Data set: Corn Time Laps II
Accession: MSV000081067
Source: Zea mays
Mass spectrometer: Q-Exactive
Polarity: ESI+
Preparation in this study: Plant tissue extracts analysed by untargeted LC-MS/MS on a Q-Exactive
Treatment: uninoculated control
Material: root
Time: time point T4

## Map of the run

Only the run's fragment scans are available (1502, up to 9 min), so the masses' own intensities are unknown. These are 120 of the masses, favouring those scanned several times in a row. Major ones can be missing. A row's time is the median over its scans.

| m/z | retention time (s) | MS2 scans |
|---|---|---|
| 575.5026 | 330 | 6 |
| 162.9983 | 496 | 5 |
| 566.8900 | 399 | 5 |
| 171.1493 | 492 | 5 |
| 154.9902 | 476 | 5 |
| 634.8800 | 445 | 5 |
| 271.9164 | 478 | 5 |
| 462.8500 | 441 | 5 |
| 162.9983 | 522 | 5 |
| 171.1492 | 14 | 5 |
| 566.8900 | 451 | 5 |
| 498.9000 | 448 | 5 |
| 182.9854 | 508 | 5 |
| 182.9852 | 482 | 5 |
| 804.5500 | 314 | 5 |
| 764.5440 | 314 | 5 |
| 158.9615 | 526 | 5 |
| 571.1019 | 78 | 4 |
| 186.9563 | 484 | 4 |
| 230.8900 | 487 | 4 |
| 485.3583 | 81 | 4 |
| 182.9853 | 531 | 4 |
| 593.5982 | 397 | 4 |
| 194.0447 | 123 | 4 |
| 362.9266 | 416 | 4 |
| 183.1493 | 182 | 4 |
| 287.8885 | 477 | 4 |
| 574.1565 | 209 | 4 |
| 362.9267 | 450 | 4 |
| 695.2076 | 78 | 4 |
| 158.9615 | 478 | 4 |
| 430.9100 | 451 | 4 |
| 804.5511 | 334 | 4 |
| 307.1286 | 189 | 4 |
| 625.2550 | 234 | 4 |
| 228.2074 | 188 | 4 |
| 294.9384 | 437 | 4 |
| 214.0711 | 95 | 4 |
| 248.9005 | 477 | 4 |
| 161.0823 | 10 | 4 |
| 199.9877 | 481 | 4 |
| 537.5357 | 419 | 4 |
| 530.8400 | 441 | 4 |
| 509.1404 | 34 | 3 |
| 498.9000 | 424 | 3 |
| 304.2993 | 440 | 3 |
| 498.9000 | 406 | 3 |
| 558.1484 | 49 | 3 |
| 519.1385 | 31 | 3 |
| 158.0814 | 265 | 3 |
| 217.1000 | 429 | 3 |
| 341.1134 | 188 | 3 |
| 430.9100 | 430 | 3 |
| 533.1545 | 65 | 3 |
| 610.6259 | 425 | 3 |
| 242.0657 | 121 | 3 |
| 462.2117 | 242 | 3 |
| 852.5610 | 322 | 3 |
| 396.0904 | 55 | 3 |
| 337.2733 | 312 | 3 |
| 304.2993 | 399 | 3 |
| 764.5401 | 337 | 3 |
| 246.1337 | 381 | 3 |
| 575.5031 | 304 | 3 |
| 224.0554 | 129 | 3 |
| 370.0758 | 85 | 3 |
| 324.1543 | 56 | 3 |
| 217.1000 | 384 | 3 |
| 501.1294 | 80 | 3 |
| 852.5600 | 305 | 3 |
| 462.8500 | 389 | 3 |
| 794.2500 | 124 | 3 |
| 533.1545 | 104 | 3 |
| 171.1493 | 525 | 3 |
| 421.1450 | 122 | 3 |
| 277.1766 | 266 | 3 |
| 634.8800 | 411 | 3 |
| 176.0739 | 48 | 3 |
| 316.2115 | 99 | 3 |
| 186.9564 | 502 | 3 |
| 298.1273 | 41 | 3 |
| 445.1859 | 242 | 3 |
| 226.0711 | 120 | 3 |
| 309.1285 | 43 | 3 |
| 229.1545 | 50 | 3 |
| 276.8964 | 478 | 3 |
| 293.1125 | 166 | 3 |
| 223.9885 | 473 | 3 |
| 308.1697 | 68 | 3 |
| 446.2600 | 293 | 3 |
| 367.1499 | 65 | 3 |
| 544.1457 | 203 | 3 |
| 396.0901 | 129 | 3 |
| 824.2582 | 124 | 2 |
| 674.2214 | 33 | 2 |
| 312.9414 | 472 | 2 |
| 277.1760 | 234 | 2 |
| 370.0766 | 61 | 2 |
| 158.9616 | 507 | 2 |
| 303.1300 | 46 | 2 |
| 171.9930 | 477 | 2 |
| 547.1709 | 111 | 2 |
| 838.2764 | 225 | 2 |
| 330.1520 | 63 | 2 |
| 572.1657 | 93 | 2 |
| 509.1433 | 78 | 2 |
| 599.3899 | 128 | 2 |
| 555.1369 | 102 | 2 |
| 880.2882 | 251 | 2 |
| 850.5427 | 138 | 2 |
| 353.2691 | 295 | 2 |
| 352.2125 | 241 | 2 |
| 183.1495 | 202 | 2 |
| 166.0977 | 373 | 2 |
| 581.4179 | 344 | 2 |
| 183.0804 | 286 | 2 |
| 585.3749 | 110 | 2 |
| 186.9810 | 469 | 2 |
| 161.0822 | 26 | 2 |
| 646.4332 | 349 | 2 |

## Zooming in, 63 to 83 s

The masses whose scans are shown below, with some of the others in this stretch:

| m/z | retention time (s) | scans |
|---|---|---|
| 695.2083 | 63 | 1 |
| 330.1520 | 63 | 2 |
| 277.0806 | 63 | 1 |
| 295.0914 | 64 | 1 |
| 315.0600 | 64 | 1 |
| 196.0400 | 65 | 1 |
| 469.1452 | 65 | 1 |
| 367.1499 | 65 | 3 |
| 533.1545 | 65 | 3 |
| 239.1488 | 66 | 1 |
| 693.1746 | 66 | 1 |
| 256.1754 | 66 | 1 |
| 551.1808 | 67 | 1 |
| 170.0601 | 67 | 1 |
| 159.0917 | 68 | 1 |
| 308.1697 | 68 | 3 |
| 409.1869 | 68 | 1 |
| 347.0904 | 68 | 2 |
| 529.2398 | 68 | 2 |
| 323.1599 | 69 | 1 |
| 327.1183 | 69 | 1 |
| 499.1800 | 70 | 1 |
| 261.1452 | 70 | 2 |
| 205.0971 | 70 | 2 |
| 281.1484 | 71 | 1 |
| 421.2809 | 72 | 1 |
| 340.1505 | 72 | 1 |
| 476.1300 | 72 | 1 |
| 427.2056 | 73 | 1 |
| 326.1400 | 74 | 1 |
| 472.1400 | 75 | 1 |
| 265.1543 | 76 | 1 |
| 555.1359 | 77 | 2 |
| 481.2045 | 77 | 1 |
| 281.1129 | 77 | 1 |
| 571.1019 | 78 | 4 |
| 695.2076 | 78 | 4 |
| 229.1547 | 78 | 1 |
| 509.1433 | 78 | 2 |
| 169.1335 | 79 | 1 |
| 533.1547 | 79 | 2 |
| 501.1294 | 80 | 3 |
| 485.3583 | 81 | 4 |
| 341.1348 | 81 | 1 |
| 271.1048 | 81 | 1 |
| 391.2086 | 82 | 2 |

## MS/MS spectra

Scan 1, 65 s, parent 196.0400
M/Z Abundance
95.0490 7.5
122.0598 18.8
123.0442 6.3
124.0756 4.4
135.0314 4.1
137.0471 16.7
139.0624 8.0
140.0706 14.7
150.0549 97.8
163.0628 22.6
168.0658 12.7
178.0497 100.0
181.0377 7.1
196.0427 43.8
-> Unknown.

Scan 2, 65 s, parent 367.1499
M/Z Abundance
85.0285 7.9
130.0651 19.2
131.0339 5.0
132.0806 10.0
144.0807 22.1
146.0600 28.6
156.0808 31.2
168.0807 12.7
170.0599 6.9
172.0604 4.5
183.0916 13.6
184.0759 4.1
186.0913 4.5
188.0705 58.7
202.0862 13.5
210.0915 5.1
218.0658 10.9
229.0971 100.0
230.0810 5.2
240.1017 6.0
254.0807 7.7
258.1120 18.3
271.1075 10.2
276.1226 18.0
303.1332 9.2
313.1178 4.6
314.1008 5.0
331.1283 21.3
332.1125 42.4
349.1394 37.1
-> Tentative: 1-beta-D-Glucopyranosyl-L-tryptophan (C17H22N2O7, [M+H]+), OC1C(O)C(O)C(CO)OC1n1cc(CC(N)C(=O)O)c2ccccc21, or a close isomer. Belongs to Nucleosides, nucleotides, and analogues > Nucleoside and nucleotide analogues.
Peaks:
- m/z 85.0285 C4H5O2+
- m/z 130.0651 C9H8N+
- m/z 132.0806 C9H10N+
- m/z 144.0807 C10H10N+
- m/z 146.0600 C9H8NO+
- m/z 156.0808 C11H10N+
- m/z 168.0807 C12H10N+
- m/z 170.0599 C11H8NO+
- m/z 172.0604 C7H10NO4+
- m/z 183.0916 C12H11N2+
- m/z 184.0759 C12H10NO+
- m/z 186.0913 C12H12NO+
- m/z 188.0705 C11H10NO2+
- m/z 202.0862 C12H12NO2+
- m/z 210.0915 C14H12NO+
- m/z 218.0658 C8H12NO6+
- m/z 229.0971 C13H13N2O2+
- m/z 230.0810 C13H12NO3+
- m/z 240.1017 C15H14NO2+
- m/z 258.1120 C15H16NO3+
- m/z 276.1226 C15H18NO4+
- m/z 303.1332 C16H19N2O4+
- m/z 314.1008 C17H16NO5+
- m/z 332.1125 C17H18NO6+

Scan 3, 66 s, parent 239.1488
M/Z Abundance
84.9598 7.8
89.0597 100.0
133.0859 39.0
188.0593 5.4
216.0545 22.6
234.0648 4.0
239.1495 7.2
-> The ion is C10H23O6+. Likely class: Organooxygen compounds. Possibly formed in the source.
Peaks:
- m/z 89.0597 C4H9O2+
- m/z 133.0859 C6H13O3+
- m/z 239.1495 C10H23O6+ precursor

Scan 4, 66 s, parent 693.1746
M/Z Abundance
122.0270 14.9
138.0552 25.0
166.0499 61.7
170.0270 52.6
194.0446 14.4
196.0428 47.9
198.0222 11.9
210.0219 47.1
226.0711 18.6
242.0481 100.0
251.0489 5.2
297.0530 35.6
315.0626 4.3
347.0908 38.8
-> Ranked ion formulas (unconfirmed): C22H37N4O19S+, score 0.96. The first would be C22H36N4O19S as [M+H]+. Under C22H37N4O19S+: fragment formulas: 315.0626 C15H11N2O6+, 242.0481 C10H12NO4S+, 226.0711 C10H12NO5+, 210.0219 C9H8NO3S+, 198.0222 C8H8NO3S+, 196.0428 C9H10NO2S+, 194.0446 C9H8NO4+, 170.0270 C7H8NO2S+, 166.0499 C8H8NO3+, 138.0552 C7H8NO2+, 122.0270 C3H8NO2S+.

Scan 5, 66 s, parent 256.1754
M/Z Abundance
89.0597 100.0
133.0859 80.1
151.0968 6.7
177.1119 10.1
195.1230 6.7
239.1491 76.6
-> C10H22O6, seen as [M+NH4]+; assigned to pentaethylene glycol, OCCOCCOCCOCCOCCO. Likely class: Organooxygen compounds.
Possible structures for C10H22O6 [M+NH4]+ (probability):
- pentaethylene glycol, OCCOCCOCCOCCOCCO: 91%
- something else: 9%
Peaks:
- m/z 89.0597 C4H9O2+
- m/z 133.0859 C6H13O3+
- m/z 151.0968 C6H15O4+
- m/z 177.1119 C8H17O4+
- m/z 195.1230 C8H19O5+
- m/z 239.1491 C10H23O6+

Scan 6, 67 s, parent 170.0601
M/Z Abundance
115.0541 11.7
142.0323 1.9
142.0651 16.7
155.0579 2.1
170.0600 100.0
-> The ion is C11H8NO+. Possibly formed in the source.
Peaks:
- m/z 115.0541 C9H7+
- m/z 142.0651 C10H8N+
- m/z 170.0600 C11H8NO+ precursor

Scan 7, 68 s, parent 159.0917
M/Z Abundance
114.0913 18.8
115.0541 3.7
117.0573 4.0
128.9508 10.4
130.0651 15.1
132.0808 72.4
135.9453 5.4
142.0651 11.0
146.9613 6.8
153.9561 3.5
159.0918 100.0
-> The ion is C10H11N2+.
Peaks:
- m/z 115.0541 C9H7+
- m/z 130.0651 C9H8N+
- m/z 132.0808 C9H10N+
- m/z 142.0651 C10H8N+
- m/z 159.0918 C10H11N2+ precursor

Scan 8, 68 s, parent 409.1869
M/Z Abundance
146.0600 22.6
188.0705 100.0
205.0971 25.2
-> The ion is C22H25N4O4+. Likely class: Indoles and derivatives.
Peaks:
- m/z 146.0600 C9H8NO+
- m/z 188.0705 C11H10NO2+
- m/z 205.0971 C11H13N2O2+

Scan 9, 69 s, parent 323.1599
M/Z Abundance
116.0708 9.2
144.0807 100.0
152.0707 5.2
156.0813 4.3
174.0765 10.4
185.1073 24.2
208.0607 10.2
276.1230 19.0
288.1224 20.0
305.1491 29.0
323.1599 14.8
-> C16H23N2O5+; most likely C16H22N2O5 as [M+H]+. No structure assigned.
Possible structures for C16H22N2O5 [M+H]+ (probability):
- OCC1OC(O)C(NCCc2c[nH]c3ccccc23)C(O)C1O (in silico): 7%
- NCCc1cn(C2OC(CO)C(O)C(O)C2O)c2ccccc12: 6%
- OCC1OC(NCCc2c[nH]c3ccccc23)C(O)C(O)C1O (in silico): 3%
- something else: 84%
Peaks:
- m/z 116.0708 C5H10NO2+
- m/z 144.0807 C10H10N+
- m/z 152.0707 C8H10NO2+
- m/z 156.0813 C11H10N+
- m/z 174.0765 C7H12NO4+
- m/z 185.1073 C12H13N2+
- m/z 208.0607 C10H10NO4+
- m/z 276.1230 C15H18NO4+
- m/z 288.1224 C16H18NO4+
- m/z 305.1491 C16H21N2O4+
- m/z 323.1599 C16H23N2O5+ precursor

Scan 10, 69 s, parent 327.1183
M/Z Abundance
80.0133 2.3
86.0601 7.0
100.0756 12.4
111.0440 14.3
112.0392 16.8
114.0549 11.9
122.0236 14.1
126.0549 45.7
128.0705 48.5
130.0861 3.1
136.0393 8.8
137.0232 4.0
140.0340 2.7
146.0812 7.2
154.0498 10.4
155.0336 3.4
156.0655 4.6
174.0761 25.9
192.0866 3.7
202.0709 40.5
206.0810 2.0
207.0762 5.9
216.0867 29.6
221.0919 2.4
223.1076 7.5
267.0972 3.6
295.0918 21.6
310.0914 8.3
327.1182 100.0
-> C14H19N2O7+ fits the precursor's mass; [M+H]+ of C14H18N2O7. Structure not assigned.
Peaks:
- m/z 80.0133 C4H2NO+
- m/z 86.0601 C4H8NO+
- m/z 100.0756 C5H10NO+
- m/z 111.0440 C6H7O2+
- m/z 112.0392 C5H6NO2+
- m/z 114.0549 C5H8NO2+
- m/z 122.0236 C6H4NO2+
- m/z 126.0549 C6H8NO2+
- m/z 128.0705 C6H10NO2+
- m/z 130.0861 C6H12NO2+
- m/z 136.0393 C7H6NO2+
- m/z 137.0232 C7H5O3+
- m/z 140.0340 C6H6NO3+
- m/z 146.0812 C6H12NO3+
- m/z 154.0498 C7H8NO3+
- m/z 155.0336 C7H7O4+
- m/z 156.0655 C7H10NO3+
- m/z 174.0761 C7H12NO4+
- m/z 192.0866 C7H14NO5+
- m/z 202.0709 C8H12NO5+
- m/z 206.0810 C11H12NO3+
- m/z 207.0762 C10H11N2O3+
- m/z 216.0867 C9H14NO5+
- m/z 221.0919 C11H13N2O3+
- m/z 223.1076 C11H15N2O3+
- m/z 267.0972 C12H15N2O5+
- m/z 295.0918 C13H15N2O6+
- m/z 310.0914 C14H16NO7+
- m/z 327.1182 C14H19N2O7+ precursor

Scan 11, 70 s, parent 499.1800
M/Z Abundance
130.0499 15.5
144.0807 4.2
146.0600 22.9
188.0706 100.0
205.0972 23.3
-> Best ion formula, uncertain: C24H27N4O8+.
Peaks:
- m/z 130.0499 C5H8NO3+
- m/z 144.0807 C10H10N+
- m/z 146.0600 C9H8NO+
- m/z 188.0706 C11H10NO2+
- m/z 205.0972 C11H13N2O2+

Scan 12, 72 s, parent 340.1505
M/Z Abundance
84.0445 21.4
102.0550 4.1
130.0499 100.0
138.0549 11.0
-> The ion is C15H22N3O6+. Likely class: Carboxylic acids and derivatives.
Peaks:
- m/z 84.0445 C4H6NO+
- m/z 102.0550 C4H8NO2+
- m/z 130.0499 C5H8NO3+
- m/z 138.0549 C7H8NO2+

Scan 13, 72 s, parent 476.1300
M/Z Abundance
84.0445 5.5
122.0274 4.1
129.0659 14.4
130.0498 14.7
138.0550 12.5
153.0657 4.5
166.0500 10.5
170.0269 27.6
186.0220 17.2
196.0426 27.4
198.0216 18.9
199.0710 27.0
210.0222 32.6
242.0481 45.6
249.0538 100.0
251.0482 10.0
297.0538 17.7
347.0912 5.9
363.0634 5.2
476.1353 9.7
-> Small ions: 130.0498 C5H8NO3+, 129.0659 C5H9N2O2+, 84.0445 C4H6NO+.

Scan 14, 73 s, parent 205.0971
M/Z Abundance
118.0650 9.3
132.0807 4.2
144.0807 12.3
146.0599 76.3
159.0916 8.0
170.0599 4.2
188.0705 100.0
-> Level 2: Tryptophan | C11H12N2O2 | [M+H]+ | NC(Cc1c[nH]c2ccccc12)C(=O)O Could also be O=C(O)CNCc1c[nH]c2ccccc12. Class: Organoheterocyclic compounds > Indoles and derivatives.
Peaks:
- m/z 118.0650 C8H8N+
- m/z 132.0807 C9H10N+
- m/z 144.0807 C10H10N+
- m/z 146.0599 C9H8NO+
- m/z 159.0916 C10H11N2+
- m/z 170.0599 C11H8NO+
- m/z 188.0705 C11H10NO2+

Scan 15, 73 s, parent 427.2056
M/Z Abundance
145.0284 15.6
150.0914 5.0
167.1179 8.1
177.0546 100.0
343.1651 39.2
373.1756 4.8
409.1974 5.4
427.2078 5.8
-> C20H31N2O8+; most likely C20H30N2O8 as [M+H]+. No structure assigned.
Possible structures for C20H30N2O8 [M+H]+ (probability):
- COc1cc(C=CC(=O)NCCCCNCC(=O)C(O)C(O)C(O)CO)ccc1O (in silico): 22%
- something else: 78%
Peaks:
- m/z 145.0284 C9H5O2+
- m/z 150.0914 C9H12NO+
- m/z 167.1179 C9H15N2O+
- m/z 177.0546 C10H9O3+
- m/z 343.1651 C19H23N2O4+
- m/z 373.1756 C20H25N2O5+
- m/z 409.1974 C20H29N2O7+
- m/z 427.2078 C20H31N2O8+ precursor

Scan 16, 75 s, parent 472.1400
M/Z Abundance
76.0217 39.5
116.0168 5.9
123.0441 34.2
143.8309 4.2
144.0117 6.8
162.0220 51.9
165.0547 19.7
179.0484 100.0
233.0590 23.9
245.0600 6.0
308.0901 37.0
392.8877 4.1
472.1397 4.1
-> C19H26N3O9S+; most likely C19H25N3O9S as [M+H]+. No structure assigned. Likely class: Carboxylic acids and derivatives.
Peaks:
- m/z 76.0217 C2H6NS+
- m/z 116.0168 C4H6NOS+
- m/z 123.0441 C7H7O2+
- m/z 144.0117 C5H6NO2S+
- m/z 162.0220 C5H8NO3S+
- m/z 165.0547 C9H9O3+
- m/z 472.1397 C19H26N3O9S+ precursor

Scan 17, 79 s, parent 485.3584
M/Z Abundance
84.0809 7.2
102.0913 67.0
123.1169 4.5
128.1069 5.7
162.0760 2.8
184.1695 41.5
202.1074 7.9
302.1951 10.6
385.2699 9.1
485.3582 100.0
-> C26H49N2O6+; most likely C26H48N2O6 as [M+H]+. No structure assigned. Likely class: Piperidines.
Possible structures for C26H48N2O6 [M+H]+ (probability):
- CC1(C)CC(OC(=O)CCC(=O)OC2CC(C)(C)N(CCO)C(C)(C)C2)CC(C)(C)N1CCO: 49%
- CCON1C(C)(C)CC(OC(=O)CCC(=O)OC2CC(C)(C)N(OCC)C(C)(C)C2)CC1(C)C: 5%
- something else: 46%
Peaks:
- m/z 84.0809 C5H10N+
- m/z 102.0913 C5H12NO+
- m/z 123.1169 C9H15+
- m/z 128.1069 C7H14NO+
- m/z 162.0760 C6H12NO4+
- m/z 184.1695 C11H22NO+
- m/z 202.1074 C9H16NO4+
- m/z 302.1951 C15H28NO5+
- m/z 385.2699 C20H37N2O5+
- m/z 485.3582 C26H49N2O6+ precursor

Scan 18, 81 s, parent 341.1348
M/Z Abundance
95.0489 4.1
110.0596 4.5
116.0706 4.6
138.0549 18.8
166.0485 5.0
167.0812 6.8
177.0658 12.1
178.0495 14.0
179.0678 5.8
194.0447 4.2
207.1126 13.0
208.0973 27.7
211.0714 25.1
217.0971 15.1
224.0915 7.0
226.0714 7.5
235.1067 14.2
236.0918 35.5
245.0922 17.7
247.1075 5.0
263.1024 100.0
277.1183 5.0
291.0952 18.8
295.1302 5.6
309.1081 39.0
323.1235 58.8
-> C15H21N2O7+; most likely C15H20N2O7 as [M+H]+. No structure assigned.
Peaks:
- m/z 95.0489 C6H7O+
- m/z 110.0596 C6H8NO+
- m/z 116.0706 C5H10NO2+
- m/z 138.0549 C7H8NO2+
- m/z 167.0812 C8H11N2O2+
- m/z 177.0658 C9H9N2O2+
- m/z 178.0495 C9H8NO3+
- m/z 194.0447 C9H8NO4+
- m/z 207.1126 C11H15N2O2+
- m/z 208.0973 C11H14NO3+
- m/z 211.0714 C9H11N2O4+
- m/z 217.0971 C12H13N2O2+
- m/z 224.0915 C11H14NO4+
- m/z 226.0714 C10H12NO5+
- m/z 235.1067 C12H15N2O3+
- m/z 236.0918 C12H14NO4+
- m/z 245.0922 C13H13N2O3+
- m/z 247.1075 C13H15N2O3+
- m/z 263.1024 C13H15N2O4+
- m/z 277.1183 C14H17N2O4+
- m/z 295.1302 C14H19N2O5+
- m/z 309.1081 C14H17N2O6+
- m/z 323.1235 C15H19N2O6+

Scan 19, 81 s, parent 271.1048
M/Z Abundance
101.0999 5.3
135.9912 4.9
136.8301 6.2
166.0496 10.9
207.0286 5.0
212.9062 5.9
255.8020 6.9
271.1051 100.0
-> The ion is C13H16N2NaO3+. This ion alone may not settle the call.

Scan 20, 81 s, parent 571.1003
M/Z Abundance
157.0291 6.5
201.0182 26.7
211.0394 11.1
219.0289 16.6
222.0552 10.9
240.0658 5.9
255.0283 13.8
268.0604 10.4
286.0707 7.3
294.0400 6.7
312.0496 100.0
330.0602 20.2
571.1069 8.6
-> Ranked ion formulas (unconfirmed): C17H23N4O18+, score 0.11.

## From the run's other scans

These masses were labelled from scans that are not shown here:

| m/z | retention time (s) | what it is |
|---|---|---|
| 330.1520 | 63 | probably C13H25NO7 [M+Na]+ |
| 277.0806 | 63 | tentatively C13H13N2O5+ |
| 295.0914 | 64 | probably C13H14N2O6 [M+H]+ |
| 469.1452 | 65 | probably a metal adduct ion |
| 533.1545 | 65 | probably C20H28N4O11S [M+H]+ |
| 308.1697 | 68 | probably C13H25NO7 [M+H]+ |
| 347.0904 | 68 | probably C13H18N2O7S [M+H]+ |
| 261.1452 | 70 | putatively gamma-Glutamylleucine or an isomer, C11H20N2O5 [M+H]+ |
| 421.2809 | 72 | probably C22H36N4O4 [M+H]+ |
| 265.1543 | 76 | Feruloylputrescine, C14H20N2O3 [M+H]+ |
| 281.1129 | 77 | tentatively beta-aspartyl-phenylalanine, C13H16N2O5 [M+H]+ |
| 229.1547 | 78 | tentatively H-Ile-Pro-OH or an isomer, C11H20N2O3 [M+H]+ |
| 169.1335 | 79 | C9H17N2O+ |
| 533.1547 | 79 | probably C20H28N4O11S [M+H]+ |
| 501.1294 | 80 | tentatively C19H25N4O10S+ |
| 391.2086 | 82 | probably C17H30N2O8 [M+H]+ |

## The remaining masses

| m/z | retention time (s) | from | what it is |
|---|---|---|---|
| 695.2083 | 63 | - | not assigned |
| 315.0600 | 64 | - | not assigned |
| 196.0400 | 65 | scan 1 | not assigned |
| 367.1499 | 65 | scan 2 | tentatively 1-beta-D-Glucopyranosyl-L-tryptophan or an isomer, C17H22N2O7 [M+H]+ |
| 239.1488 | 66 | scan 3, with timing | probably [M+H]+ of the molecule that gives 256.1754 (pentaethylene glycol), usually a lab contaminant |
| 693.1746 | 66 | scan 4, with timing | probably [2M+H]+ of the molecule that gives 347.0904 (C13H18N2O7S) |
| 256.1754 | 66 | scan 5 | pentaethylene glycol, C10H22O6 [M+NH4]+, usually a lab contaminant |
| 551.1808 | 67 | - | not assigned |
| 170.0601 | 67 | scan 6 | C11H8NO+ |
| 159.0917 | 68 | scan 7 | C10H11N2+ |
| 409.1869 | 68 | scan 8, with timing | probably [2M+H]+ of the molecule that gives 205.0971 (putatively Tryptophan or an isomer) |
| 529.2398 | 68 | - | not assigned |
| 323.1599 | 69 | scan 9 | probably C16H22N2O5 [M+H]+ |
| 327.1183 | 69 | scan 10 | probably C14H18N2O7 [M+H]+ |
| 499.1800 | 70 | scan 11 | tentatively C24H27N4O8+ |
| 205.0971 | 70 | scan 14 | putatively Tryptophan or an isomer, C11H12N2O2 [M+H]+ |
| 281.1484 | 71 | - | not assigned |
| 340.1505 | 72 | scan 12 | C15H22N3O6+ |
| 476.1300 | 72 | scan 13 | not assigned |
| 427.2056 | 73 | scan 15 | probably C20H30N2O8 [M+H]+ |
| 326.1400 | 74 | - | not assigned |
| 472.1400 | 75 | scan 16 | probably C19H25N3O9S [M+H]+ |
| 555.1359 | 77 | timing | probably [M+Na]+ of the molecule that gives 533.1547 (C20H28N4O11S) |
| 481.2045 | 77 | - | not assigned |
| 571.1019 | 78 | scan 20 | not assigned |
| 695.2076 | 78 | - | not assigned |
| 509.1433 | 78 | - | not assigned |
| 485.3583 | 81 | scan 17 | probably C26H48N2O6 [M+H]+ |
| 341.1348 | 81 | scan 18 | probably C15H20N2O7 [M+H]+ |
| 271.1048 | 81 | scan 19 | probably C13H16N2NaO3+ |

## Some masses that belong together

- At 66 s, 2 masses probably come from one molecule, pentaethylene glycol (C10H22O6), usually a lab contaminant: 256.1754 [M+NH4]+ and 239.1488 [M+H]+.
- At 68 s, 2 masses probably come from one molecule, C13H18N2O7S: 347.0904 [M+H]+ and 693.1746 [2M+H]+.
- At 70 s, 2 masses probably come from one molecule, putatively Tryptophan or an isomer (C11H12N2O2): 205.0971 [M+H]+ and 409.1869 [2M+H]+.
- At 79 s, 2 masses probably come from one molecule, C20H28N4O11S: 533.1547 [M+H]+ and 555.1359 [M+Na]+.